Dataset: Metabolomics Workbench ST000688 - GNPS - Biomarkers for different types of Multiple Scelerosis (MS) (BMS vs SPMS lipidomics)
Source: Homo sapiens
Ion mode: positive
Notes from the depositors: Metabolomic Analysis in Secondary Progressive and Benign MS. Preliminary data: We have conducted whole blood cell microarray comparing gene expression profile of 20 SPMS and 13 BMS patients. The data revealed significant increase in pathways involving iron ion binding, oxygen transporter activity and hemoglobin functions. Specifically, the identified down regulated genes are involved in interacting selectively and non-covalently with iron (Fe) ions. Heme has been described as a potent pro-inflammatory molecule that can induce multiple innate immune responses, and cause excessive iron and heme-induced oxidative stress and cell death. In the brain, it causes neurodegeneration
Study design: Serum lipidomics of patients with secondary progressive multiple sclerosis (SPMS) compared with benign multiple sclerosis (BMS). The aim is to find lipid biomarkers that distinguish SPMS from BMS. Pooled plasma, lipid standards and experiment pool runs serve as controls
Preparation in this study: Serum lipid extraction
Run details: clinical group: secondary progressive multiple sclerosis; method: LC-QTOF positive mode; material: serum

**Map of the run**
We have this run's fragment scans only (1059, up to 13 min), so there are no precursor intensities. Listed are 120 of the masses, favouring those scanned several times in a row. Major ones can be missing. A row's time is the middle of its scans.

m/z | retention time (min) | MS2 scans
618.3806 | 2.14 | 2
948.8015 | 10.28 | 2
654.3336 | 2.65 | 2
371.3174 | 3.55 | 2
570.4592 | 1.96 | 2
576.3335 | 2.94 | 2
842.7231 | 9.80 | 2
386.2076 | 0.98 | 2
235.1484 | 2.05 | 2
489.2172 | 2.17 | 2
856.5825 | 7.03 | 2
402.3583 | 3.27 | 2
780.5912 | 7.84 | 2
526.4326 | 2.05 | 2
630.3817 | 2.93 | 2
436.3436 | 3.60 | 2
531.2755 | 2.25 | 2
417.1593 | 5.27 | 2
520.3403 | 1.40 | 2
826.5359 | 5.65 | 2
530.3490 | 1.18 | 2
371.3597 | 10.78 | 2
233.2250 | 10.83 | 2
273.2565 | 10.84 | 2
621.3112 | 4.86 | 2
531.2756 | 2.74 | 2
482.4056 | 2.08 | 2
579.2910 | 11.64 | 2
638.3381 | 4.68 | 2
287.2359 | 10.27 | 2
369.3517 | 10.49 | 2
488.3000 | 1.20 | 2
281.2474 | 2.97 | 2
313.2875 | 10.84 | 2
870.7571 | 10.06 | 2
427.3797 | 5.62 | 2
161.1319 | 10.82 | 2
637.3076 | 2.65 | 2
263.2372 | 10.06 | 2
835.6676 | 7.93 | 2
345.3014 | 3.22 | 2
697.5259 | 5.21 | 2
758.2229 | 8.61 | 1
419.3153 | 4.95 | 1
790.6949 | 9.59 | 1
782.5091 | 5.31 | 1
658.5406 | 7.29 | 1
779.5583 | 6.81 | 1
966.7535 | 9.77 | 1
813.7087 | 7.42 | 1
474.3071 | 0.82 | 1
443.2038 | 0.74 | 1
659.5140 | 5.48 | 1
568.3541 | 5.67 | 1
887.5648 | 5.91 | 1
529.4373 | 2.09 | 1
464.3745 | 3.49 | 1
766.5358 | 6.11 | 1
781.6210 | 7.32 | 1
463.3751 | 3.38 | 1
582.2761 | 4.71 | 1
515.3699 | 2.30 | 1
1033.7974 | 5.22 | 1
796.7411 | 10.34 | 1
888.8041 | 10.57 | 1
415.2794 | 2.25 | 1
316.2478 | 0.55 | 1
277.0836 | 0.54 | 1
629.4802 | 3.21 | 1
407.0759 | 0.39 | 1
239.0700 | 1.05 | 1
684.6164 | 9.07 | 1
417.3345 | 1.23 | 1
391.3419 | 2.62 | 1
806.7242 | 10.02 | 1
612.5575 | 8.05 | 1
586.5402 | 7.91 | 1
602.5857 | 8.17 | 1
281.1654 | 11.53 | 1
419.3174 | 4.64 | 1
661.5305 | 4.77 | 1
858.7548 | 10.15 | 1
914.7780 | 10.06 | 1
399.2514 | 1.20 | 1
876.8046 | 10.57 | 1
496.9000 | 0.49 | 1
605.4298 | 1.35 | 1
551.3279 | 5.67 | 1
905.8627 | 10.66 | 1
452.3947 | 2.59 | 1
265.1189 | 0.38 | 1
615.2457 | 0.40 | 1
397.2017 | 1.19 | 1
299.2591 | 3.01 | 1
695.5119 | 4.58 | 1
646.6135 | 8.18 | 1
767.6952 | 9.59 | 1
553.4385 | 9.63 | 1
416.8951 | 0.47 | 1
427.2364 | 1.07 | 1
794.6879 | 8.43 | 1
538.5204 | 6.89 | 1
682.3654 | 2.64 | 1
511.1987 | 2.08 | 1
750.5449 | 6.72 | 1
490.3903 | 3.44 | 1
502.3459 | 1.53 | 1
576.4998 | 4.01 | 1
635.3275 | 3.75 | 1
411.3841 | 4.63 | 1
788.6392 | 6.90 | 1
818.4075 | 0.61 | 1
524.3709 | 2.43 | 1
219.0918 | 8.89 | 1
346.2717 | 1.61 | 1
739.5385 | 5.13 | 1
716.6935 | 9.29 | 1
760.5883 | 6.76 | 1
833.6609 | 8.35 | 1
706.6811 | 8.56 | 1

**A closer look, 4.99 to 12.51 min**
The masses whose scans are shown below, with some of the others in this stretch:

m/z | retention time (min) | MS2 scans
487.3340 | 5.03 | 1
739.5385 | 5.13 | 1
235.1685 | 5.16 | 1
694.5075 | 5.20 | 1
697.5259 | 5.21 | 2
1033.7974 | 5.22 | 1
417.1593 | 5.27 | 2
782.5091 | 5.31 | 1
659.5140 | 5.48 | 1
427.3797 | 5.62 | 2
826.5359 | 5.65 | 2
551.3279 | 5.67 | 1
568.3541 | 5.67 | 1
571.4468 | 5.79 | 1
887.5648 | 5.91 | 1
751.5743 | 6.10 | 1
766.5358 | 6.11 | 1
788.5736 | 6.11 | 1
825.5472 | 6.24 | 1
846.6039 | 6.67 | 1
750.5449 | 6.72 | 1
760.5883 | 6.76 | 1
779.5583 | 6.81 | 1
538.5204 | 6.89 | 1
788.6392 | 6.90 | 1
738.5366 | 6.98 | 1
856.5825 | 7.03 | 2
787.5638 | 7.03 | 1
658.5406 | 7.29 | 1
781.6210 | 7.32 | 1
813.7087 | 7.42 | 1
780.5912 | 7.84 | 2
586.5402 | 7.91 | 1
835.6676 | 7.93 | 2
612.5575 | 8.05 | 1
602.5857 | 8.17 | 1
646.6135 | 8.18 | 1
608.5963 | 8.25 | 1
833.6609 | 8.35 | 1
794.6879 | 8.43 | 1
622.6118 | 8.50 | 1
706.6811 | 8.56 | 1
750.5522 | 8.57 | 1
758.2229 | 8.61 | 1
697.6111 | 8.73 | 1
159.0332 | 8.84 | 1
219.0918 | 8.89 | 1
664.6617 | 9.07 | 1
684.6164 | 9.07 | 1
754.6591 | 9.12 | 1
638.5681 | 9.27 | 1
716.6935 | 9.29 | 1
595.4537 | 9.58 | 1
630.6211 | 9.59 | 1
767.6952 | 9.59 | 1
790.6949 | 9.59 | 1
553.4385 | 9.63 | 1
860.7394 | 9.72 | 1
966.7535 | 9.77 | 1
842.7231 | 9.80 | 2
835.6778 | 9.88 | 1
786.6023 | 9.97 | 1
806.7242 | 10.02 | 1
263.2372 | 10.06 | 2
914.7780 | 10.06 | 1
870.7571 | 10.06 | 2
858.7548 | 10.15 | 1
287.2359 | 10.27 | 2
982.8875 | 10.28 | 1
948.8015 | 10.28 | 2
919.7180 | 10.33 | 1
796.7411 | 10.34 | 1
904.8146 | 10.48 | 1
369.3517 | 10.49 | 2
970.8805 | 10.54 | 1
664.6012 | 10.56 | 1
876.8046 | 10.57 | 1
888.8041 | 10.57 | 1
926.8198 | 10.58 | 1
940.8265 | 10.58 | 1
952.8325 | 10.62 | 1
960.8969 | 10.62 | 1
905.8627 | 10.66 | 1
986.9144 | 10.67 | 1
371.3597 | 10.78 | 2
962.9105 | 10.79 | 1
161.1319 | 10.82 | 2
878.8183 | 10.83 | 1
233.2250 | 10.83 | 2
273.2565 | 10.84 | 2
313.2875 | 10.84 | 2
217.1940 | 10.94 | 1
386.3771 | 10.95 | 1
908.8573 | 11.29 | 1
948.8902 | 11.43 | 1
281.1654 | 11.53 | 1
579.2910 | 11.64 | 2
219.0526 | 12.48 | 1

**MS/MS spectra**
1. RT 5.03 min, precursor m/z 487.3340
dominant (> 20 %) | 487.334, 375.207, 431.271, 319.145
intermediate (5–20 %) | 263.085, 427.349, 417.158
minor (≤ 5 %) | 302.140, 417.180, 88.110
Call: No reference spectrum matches. Tentative formulas, best first: C30H48O3P+, score 0.15; C32H43N2O2+, score 0.11. Mass differences fit C4H8 to 431.271.

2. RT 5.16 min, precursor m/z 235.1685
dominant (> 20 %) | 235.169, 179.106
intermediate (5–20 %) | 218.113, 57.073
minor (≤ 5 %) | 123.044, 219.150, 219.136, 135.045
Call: [M+H]+ of C15H22O2; a weak lead is 3,5-Ditert-butyl-4-hydroxybenzaldehyde, CC(C)(C)c1cc(C=O)cc(C(C)(C)C)c1O or something close to it. (p = 0.55).
Chance of each structure for C15H22O2 [M+H]+:
43% 3,5-Ditert-butyl-4-hydroxybenzaldehyde, CC(C)(C)c1cc(C=O)cc(C(C)(C)C)c1O
6% 3,5-Di-tert-butylsalicylaldehyde, CC(C)(C)c1cc(C=O)c(O)c(C(C)(C)C)c1
51% something else
Peak formulas, by exact mass:
235.169 C15H23O2+ (precursor)
219.136 C14H19O2+
179.106 C11H15O2+
135.045 C8H7O2+
123.044 C7H7O2+

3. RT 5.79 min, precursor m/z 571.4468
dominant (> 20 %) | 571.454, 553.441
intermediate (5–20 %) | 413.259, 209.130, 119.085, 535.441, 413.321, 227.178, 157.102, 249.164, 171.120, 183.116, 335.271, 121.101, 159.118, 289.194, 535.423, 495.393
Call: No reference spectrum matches. No confident formula. Mass differences fit 2 H2O to 535.423. By mass alone: 159.118 C12H15+, 157.102 C12H13+, 121.101 C9H13+.

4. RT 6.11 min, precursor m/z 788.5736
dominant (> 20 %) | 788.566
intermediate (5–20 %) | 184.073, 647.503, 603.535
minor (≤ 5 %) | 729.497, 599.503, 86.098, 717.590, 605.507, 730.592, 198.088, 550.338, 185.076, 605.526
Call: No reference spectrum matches. No confident formula. Mass differences fit C3H9N to 729.497. By mass alone: 86.098 C5H12N+.

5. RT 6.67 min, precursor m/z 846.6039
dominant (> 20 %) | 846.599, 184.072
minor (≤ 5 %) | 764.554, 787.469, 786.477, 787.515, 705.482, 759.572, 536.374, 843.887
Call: Tentative composition C49H85NO8P+. (p = 0.81).
Peak formulas, by exact mass:
846.599 C49H85NO8P+ (precursor)
764.554 C44H79NO7P+
705.482 C41H70O7P+
184.072 C5H15NO4P+

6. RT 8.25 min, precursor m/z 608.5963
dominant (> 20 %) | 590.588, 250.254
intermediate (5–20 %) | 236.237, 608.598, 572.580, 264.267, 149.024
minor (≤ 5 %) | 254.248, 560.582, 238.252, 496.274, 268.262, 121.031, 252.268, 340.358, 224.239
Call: A weak lead: Cer 39:1;O2, C39H77NO3, [M+H]+. (p = 0.61).
Peak formulas, by exact mass:
608.598 C39H78NO3+ (precursor)
590.588 C39H76NO2+
572.580 C39H74NO+
264.267 C18H34N+
250.254 C17H32N+
236.237 C16H30N+

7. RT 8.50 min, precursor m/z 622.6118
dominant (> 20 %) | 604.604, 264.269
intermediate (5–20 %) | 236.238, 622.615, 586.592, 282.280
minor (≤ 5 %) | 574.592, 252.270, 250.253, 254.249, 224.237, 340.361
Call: [M+H]+ of Cer 40:1;O2, C40H79NO3 (rule-based lipid annotation). Only the total of carbons and double bonds is known.
Peak formulas, by exact mass:
622.615 C40H80NO3+ (precursor)
604.604 C40H78NO2+
586.592 C40H76NO+
282.280 C18H36NO+
264.269 C18H34N+
236.238 C16H30N+

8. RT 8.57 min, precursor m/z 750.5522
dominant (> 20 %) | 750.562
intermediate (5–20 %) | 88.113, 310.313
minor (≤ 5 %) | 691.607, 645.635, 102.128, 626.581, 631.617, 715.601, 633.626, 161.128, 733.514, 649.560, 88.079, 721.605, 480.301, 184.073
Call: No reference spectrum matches. No confident formula. By mass alone: 102.128 C6H16N+, 88.113 C5H14N+.

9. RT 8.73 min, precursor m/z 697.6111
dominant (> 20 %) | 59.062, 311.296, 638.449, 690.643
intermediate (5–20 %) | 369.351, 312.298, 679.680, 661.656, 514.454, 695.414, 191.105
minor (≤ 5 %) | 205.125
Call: Tentative composition C41H81N2O6+. Another ion of the same compound would help confirm this.

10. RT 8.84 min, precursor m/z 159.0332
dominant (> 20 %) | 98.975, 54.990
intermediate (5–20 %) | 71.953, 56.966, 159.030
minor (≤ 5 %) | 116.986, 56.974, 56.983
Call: Reads as inorganic or metal-containing ion. (p = 0.80)

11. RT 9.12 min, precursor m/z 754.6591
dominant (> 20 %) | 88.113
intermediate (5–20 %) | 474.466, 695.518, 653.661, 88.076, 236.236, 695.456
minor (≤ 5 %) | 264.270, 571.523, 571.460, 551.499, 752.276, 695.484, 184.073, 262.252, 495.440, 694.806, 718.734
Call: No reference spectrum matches. No confident formula. By mass alone: 88.113 C5H14N+, 88.076 C4H10NO+.

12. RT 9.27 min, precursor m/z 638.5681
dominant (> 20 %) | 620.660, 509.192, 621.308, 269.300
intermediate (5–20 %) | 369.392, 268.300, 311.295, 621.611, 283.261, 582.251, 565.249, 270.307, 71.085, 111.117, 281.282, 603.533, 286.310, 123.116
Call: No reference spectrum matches. No confident formula. By mass alone: 123.116 C9H15+, 111.117 C8H15+, 71.085 C5H11+.

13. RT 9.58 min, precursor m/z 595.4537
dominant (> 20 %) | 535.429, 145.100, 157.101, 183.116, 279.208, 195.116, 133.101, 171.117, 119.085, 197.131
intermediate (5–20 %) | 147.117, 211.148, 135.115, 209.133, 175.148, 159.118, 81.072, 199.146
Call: Tentative composition C42H59O2+. (p = 0.55). Likely class: Prenol lipids.
Chance of each structure for C42H58O2 [M+H]+:
15% CC(C=CC=C(C)C=CC=CC1=C(C)CC(O)CC1(C)C)=CC=CC=C(C)C=CC=C(C)C=CC1=C(C)CC(O)CC1(C)C
5% CCC(O)(CC)C(=O)C=CC(C)=CC=CC(C)=CC=CC(C)=CC=CC=C(C)C=CC=C(C)C=CC1=C(C)CCCC1(C)C
3% CC(=O)OC1CC(C)=C(C=CC(C)=CC=CC(C)=CC=CC=C(C)C=CC=C(C)C=CC2=C(C)CCCC2(C)C)C(C)(C)C1
77% something else
Peak formulas, by exact mass:
535.429 C40H55+
211.148 C16H19+
209.133 C16H17+
197.131 C15H17+
195.116 C15H15+
183.116 C14H15+
175.148 C13H19+
171.117 C13H15+
159.118 C12H15+
157.101 C12H13+
147.117 C11H15+
145.100 C11H13+
133.101 C10H13+
119.085 C9H11+

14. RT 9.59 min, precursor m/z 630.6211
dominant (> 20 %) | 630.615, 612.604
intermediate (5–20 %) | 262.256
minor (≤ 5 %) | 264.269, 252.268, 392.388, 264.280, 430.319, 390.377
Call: Likely formula C42H81NO3 ([M+H-H2O]+, ion C42H80NO2+). (p = 0.79).
Peak formulas, by exact mass:
630.615 C42H80NO2+ (precursor)
612.604 C42H78NO+
392.388 C26H50NO+
264.269 C18H34N+
252.268 C17H34N+

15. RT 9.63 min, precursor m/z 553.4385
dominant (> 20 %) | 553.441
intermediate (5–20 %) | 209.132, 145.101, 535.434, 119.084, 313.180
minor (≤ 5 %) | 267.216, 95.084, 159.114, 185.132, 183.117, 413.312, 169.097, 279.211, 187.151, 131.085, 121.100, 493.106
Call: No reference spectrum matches. No confident formula. By mass alone: 145.101 C11H13+, 131.085 C10H11+.

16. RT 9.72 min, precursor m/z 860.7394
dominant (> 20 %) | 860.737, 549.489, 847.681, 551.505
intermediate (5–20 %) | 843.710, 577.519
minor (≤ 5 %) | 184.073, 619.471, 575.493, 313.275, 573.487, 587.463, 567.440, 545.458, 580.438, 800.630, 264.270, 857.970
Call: Likely formula C53H94O7 ([M+NH4]+, ion C53H98NO7+). A better scan would help confirm this. (p = 0.88).
Peak formulas, by exact mass:
860.737 C53H98NO7+ (precursor)
843.710 C53H95O7+
587.463 C37H63O5+
577.519 C37H69O4+
573.487 C37H65O4+
551.505 C35H67O4+
549.489 C35H65O4+
545.458 C35H61O4+
313.275 C19H37O3+
264.270 C18H34N+

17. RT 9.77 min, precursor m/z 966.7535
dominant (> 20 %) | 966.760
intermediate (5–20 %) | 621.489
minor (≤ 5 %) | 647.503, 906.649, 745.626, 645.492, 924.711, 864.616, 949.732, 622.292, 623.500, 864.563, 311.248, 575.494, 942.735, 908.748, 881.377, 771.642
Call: Tentative composition C63H100NO6+. (p = 0.84).
Peak formulas, by exact mass:
966.760 C63H100NO6+ (precursor)
949.732 C63H97O6+
924.711 C60H94NO6+
908.748 C61H98NO4+
771.642 C56H83O+
745.626 C54H81O+
647.503 C43H67O4+
623.500 C41H67O4+
621.489 C41H65O4+
575.494 C36H65NO4+•

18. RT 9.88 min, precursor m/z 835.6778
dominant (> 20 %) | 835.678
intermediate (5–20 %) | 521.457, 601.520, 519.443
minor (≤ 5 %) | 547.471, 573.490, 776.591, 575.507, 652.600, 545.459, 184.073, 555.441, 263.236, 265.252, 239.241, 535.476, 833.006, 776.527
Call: Tentative composition C52H92NaO6+.
Peak formulas, by exact mass:
835.678 C52H92NaO6+ (precursor)
575.507 C37H67O4+
545.459 C35H61O4+
535.476 C34H63O4+
519.443 C33H59O4+

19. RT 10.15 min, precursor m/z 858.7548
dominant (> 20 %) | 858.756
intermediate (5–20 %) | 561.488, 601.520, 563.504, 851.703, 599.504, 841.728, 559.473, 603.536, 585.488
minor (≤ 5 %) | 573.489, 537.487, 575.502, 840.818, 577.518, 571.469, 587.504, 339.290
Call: Lipid: TG 51:4 (C54H96O6, [M+NH4]+). Sum composition; the individual chains are not resolved.
Peak formulas, by exact mass:
858.756 C54H100NO6+ (precursor)
841.728 C54H97O6+
603.536 C39H71O4+
601.520 C39H69O4+
599.504 C39H67O4+
587.504 C38H67O4+
585.488 C38H65O4+
577.518 C37H69O4+
575.502 C37H67O4+
573.489 C37H65O4+
571.469 C37H63O4+
563.504 C36H67O4+
561.488 C36H65O4+
559.473 C36H63O4+
537.487 C34H65O4+
339.290 C21H39O3+

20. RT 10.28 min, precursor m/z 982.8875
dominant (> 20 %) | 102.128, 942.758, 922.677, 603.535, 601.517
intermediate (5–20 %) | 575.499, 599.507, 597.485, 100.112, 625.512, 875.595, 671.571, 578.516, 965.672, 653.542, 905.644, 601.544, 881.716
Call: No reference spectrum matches. No confident formula. By mass alone: 102.128 C6H16N+, 100.112 C6H14N+.

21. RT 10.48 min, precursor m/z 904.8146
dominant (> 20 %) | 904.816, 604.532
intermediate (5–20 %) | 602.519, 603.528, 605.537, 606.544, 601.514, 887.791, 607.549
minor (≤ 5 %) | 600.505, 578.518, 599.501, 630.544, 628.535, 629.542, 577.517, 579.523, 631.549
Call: Formula only (level 4): ion C60H106NO4+; adduct uncertain.
Peak formulas, by exact mass:
904.816 C60H106NO4+ (precursor)
887.791 C60H103O4+
631.549 C44H71O2+
630.544 C40H72NO4+
607.549 C42H71O2+
606.544 C38H72NO4+
605.537 C38H71NO4+•
604.532 C38H70NO4+
602.519 C38H68NO4+
601.514 C39H69O4+
599.501 C39H67O4+
578.518 C36H68NO4+
577.517 C37H69O4+

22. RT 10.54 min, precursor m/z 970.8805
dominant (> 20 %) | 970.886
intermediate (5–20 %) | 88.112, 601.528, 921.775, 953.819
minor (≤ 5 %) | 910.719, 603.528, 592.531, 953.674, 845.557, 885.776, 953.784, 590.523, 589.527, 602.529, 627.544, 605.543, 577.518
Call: The ion is C62H116NO6+. (p = 1.00). Likely class: Glycerolipids.
Peak formulas, by exact mass:
970.886 C62H116NO6+ (precursor)
885.776 C56H103NO6+•
592.531 C37H70NO4+
590.523 C38H70O4+•
577.518 C37H69O4+

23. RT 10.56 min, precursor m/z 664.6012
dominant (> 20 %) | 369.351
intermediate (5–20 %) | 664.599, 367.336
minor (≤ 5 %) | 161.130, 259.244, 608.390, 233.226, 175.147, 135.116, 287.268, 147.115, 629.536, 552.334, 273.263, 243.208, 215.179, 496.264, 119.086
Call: Level 3: CE 18:3 | C45H74O2 | [M+NH4]+.
Peak formulas, by exact mass:
664.599 C45H78NO2+ (precursor)
369.351 C27H45+
367.336 C27H43+

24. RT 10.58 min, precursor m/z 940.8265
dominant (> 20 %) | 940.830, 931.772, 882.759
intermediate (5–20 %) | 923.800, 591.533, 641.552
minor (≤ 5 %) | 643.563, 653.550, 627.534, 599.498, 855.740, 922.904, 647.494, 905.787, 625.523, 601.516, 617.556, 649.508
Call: Tentative composition C60H108NO6+. What was isolated is the M+2 isotope of that ion. (p = 0.78)

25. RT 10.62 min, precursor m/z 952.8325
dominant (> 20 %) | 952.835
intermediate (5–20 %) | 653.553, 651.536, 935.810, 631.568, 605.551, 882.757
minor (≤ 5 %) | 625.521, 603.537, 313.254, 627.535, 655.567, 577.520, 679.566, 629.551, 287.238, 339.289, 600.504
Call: The ion is C61H110NO6+. (p = 1.00).
Peak formulas, by exact mass:
952.835 C61H110NO6+ (precursor)
935.810 C61H107O6+
882.757 C56H100NO6+
679.566 C45H75O4+
655.567 C43H75O4+
653.553 C43H73O4+
651.536 C43H71O4+
631.568 C41H75O4+
629.551 C41H73O4+
627.535 C41H71O4+
625.521 C41H69O4+
605.551 C39H73O4+
577.520 C37H69O4+
339.289 C21H39O3+
313.254 C22H33O+
287.238 C20H31O+

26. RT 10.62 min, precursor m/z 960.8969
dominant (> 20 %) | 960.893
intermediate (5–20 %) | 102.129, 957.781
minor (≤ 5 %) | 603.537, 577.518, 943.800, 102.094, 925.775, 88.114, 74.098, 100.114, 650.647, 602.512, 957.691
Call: The ion is C61H118NO6+. (p = 1.00).
Peak formulas, by exact mass:
960.893 C61H118NO6+ (precursor)
603.537 C39H71O4+
577.518 C37H69O4+

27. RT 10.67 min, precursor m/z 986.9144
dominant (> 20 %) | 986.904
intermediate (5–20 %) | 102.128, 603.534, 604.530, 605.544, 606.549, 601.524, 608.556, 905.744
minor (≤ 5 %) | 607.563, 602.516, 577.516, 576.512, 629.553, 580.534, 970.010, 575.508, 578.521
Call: The ion is C63H120NO6+. (p = 0.98).
Peak formulas, by exact mass:
986.904 C63H120NO6+ (precursor)
629.553 C41H73O4+
607.563 C39H75O4+
606.549 C38H72NO4+
604.530 C38H70NO4+
603.534 C39H71O4+
602.516 C38H68NO4+
580.534 C36H70NO4+
577.516 C37H69O4+
576.512 C37H68O4+•

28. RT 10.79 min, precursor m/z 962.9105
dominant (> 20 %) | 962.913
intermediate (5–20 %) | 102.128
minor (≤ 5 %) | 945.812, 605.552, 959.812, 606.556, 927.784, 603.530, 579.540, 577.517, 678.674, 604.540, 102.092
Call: Tentative composition C61H120NO6+. (p = 0.85).
Peak formulas, by exact mass:
962.913 C61H120NO6+ (precursor)
678.674 C44H88NO3+
605.552 C39H73O4+
577.517 C37H69O4+

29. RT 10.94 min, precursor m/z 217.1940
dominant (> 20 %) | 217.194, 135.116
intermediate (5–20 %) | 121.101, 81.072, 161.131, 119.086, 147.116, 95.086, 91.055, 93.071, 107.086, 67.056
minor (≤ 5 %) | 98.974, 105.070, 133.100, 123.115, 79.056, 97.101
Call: The ion is C16H25+. (p = 0.92).
Peak formulas, by exact mass:
217.194 C16H25+ (precursor)
147.116 C11H15+
135.116 C10H15+
121.101 C9H13+
119.086 C9H11+
107.086 C8H11+
105.070 C8H9+
97.101 C7H13+
95.086 C7H11+
91.055 C7H7+

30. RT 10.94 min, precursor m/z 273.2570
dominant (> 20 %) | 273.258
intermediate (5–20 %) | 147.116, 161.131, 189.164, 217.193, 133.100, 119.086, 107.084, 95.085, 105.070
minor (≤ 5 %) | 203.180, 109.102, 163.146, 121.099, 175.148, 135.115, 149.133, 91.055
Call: The ion is C20H33+. (p = 1.00).
Peak formulas, by exact mass:
273.258 C20H33+ (precursor)
217.193 C16H25+
203.180 C15H23+
189.164 C14H21+
175.148 C13H19+
161.131 C12H17+
149.133 C11H17+
147.116 C11H15+
133.100 C10H13+
119.086 C9H11+
109.102 C8H13+
107.084 C8H11+
105.070 C8H9+
95.085 C7H11+
91.055 C7H7+

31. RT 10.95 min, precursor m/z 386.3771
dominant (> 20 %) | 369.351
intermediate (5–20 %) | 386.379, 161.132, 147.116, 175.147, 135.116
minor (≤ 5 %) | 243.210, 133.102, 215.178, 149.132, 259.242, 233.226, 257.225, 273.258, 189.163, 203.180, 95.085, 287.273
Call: The ion is C27H48N+. (p = 1.00).
Peak formulas, by exact mass:
386.379 C27H48N+ (precursor)
369.351 C27H45+
243.210 C18H27+
215.178 C16H23+
175.147 C13H19+
161.132 C12H17+
147.116 C11H15+
135.116 C10H15+
133.102 C10H13+

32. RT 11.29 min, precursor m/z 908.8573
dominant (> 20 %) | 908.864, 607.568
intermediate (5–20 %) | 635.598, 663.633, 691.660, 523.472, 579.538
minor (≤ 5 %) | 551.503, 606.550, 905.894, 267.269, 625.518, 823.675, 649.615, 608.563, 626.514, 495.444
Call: Tentative composition C57H114NO6+.
Peak formulas, by exact mass:
908.864 C57H114NO6+ (precursor)
691.660 C45H87O4+
663.633 C43H83O4+
635.598 C41H79O4+
607.568 C39H75O4+
579.538 C37H71O4+
551.503 C35H67O4+
523.472 C33H63O4+

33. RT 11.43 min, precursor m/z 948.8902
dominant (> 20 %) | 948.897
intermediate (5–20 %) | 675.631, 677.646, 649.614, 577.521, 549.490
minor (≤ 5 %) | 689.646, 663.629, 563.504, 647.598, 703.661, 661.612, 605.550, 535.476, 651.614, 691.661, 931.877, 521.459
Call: Tentative composition C60H118NO6+.
Peak formulas, by exact mass:
948.897 C60H118NO6+ (precursor)
703.661 C46H87O4+
691.661 C45H87O4+
689.646 C45H85O4+
677.646 C44H85O4+
675.631 C44H83O4+
663.629 C43H83O4+
661.612 C43H81O4+
649.614 C42H81O4+
647.598 C42H79O4+
605.550 C39H73O4+
577.521 C37H69O4+
563.504 C36H67O4+
549.490 C35H65O4+
535.476 C34H63O4+

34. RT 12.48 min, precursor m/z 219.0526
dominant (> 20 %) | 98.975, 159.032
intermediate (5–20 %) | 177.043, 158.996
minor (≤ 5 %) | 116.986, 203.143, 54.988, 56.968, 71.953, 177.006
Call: Reads as metal adduct ion. (p = 0.60)

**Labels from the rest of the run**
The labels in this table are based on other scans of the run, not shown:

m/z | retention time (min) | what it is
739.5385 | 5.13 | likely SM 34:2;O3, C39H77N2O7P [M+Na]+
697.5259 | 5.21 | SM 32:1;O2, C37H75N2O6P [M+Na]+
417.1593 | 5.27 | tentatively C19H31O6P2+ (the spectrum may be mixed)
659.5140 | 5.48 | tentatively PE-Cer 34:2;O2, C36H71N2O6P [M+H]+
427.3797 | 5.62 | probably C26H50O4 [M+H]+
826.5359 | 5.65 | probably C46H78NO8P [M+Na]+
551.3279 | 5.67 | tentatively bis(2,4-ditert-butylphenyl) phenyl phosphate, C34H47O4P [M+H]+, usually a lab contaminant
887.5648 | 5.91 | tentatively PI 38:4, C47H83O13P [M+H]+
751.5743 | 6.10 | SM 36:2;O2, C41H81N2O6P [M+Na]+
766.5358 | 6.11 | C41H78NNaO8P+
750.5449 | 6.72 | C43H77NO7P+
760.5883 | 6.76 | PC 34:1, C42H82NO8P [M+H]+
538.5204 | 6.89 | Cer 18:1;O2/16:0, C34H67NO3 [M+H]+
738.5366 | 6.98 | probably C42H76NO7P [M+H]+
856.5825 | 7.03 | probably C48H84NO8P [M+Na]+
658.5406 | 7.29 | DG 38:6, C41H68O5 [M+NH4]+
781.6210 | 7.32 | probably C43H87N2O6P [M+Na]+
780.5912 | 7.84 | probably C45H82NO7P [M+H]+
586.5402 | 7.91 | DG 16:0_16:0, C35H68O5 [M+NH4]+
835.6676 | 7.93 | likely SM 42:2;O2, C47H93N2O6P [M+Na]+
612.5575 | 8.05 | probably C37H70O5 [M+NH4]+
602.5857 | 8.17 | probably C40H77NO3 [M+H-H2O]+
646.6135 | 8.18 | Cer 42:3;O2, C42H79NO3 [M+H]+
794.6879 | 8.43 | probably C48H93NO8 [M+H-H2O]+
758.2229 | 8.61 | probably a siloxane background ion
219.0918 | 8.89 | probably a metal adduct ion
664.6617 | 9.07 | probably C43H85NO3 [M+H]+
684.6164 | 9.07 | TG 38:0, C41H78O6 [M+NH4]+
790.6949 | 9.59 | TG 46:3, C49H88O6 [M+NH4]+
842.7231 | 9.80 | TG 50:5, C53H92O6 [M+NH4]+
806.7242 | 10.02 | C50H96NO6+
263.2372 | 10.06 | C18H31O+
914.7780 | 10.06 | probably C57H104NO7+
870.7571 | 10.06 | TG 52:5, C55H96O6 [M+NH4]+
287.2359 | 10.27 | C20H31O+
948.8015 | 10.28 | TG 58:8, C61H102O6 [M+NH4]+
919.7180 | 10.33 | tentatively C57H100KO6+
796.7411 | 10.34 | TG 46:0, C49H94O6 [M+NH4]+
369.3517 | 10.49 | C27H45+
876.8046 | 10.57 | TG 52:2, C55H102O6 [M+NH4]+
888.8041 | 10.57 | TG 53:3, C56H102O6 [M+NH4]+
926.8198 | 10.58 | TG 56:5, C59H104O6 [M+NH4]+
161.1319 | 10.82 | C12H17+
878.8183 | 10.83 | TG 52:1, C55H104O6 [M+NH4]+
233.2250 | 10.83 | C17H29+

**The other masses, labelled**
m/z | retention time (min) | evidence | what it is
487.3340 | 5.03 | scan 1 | unknown
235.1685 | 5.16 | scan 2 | tentatively 3,5-Ditert-butyl-4-hydroxybenzaldehyde or an isomer, C15H22O2 [M+H]+, usually a lab contaminant
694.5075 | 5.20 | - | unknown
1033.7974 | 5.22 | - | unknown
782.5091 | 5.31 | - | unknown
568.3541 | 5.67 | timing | probably [M+NH4]+ of the molecule that gives 551.3279 (tentatively bis(2,4-ditert-butylphenyl) phenyl phosphate), usually a lab contaminant
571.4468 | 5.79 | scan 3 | unknown
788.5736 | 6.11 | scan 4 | unknown
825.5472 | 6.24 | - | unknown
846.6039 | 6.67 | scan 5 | tentatively C49H85NO8P+
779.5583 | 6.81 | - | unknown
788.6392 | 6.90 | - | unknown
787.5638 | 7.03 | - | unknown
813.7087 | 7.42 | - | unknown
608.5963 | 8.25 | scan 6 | tentatively Cer 39:1;O2, C39H77NO3 [M+H]+
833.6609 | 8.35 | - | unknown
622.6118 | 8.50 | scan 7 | Cer 40:1;O2, C40H79NO3 [M+H]+
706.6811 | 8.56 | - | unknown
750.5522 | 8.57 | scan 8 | unknown
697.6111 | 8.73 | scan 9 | tentatively C41H81N2O6+
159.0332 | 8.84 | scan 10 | probably an inorganic or metal-containing ion
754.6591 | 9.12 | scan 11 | unknown
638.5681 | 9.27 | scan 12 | unknown
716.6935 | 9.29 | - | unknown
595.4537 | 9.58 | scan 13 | tentatively C42H59O2+
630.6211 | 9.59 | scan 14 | probably C42H81NO3 [M+H-H2O]+
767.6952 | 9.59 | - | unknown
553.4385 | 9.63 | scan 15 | unknown
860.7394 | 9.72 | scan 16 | probably C53H94O7 [M+NH4]+
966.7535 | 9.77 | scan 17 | tentatively C63H100NO6+
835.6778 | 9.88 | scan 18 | tentatively C52H92NaO6+
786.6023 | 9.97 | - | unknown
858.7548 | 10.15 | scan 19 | TG 51:4, C54H96O6 [M+NH4]+
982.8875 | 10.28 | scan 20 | unknown
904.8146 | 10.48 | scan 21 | C60H106NO4+
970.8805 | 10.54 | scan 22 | C62H116NO6+
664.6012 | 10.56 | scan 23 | CE 18:3, C45H74O2 [M+NH4]+
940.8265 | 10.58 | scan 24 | perhaps an isotope peak of C60H108NO6+
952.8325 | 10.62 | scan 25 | C61H110NO6+
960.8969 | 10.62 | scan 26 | C61H118NO6+
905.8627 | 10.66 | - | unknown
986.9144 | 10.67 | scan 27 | C63H120NO6+
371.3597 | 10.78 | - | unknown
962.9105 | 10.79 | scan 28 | tentatively C61H120NO6+
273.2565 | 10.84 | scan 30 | C20H33+
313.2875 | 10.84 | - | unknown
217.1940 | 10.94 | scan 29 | C16H25+
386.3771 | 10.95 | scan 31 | C27H48N+
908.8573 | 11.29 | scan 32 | tentatively C57H114NO6+
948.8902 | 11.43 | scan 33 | tentatively C60H118NO6+
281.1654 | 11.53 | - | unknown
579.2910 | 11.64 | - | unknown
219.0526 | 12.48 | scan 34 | probably a metal adduct ion

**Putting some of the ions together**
- At 5.67 min, 2 masses probably come from one molecule, tentatively bis(2,4-ditert-butylphenyl) phenyl phosphate (C34H47O4P), usually a lab contaminant: 551.3279 [M+H]+ and 568.3541 [M+NH4]+.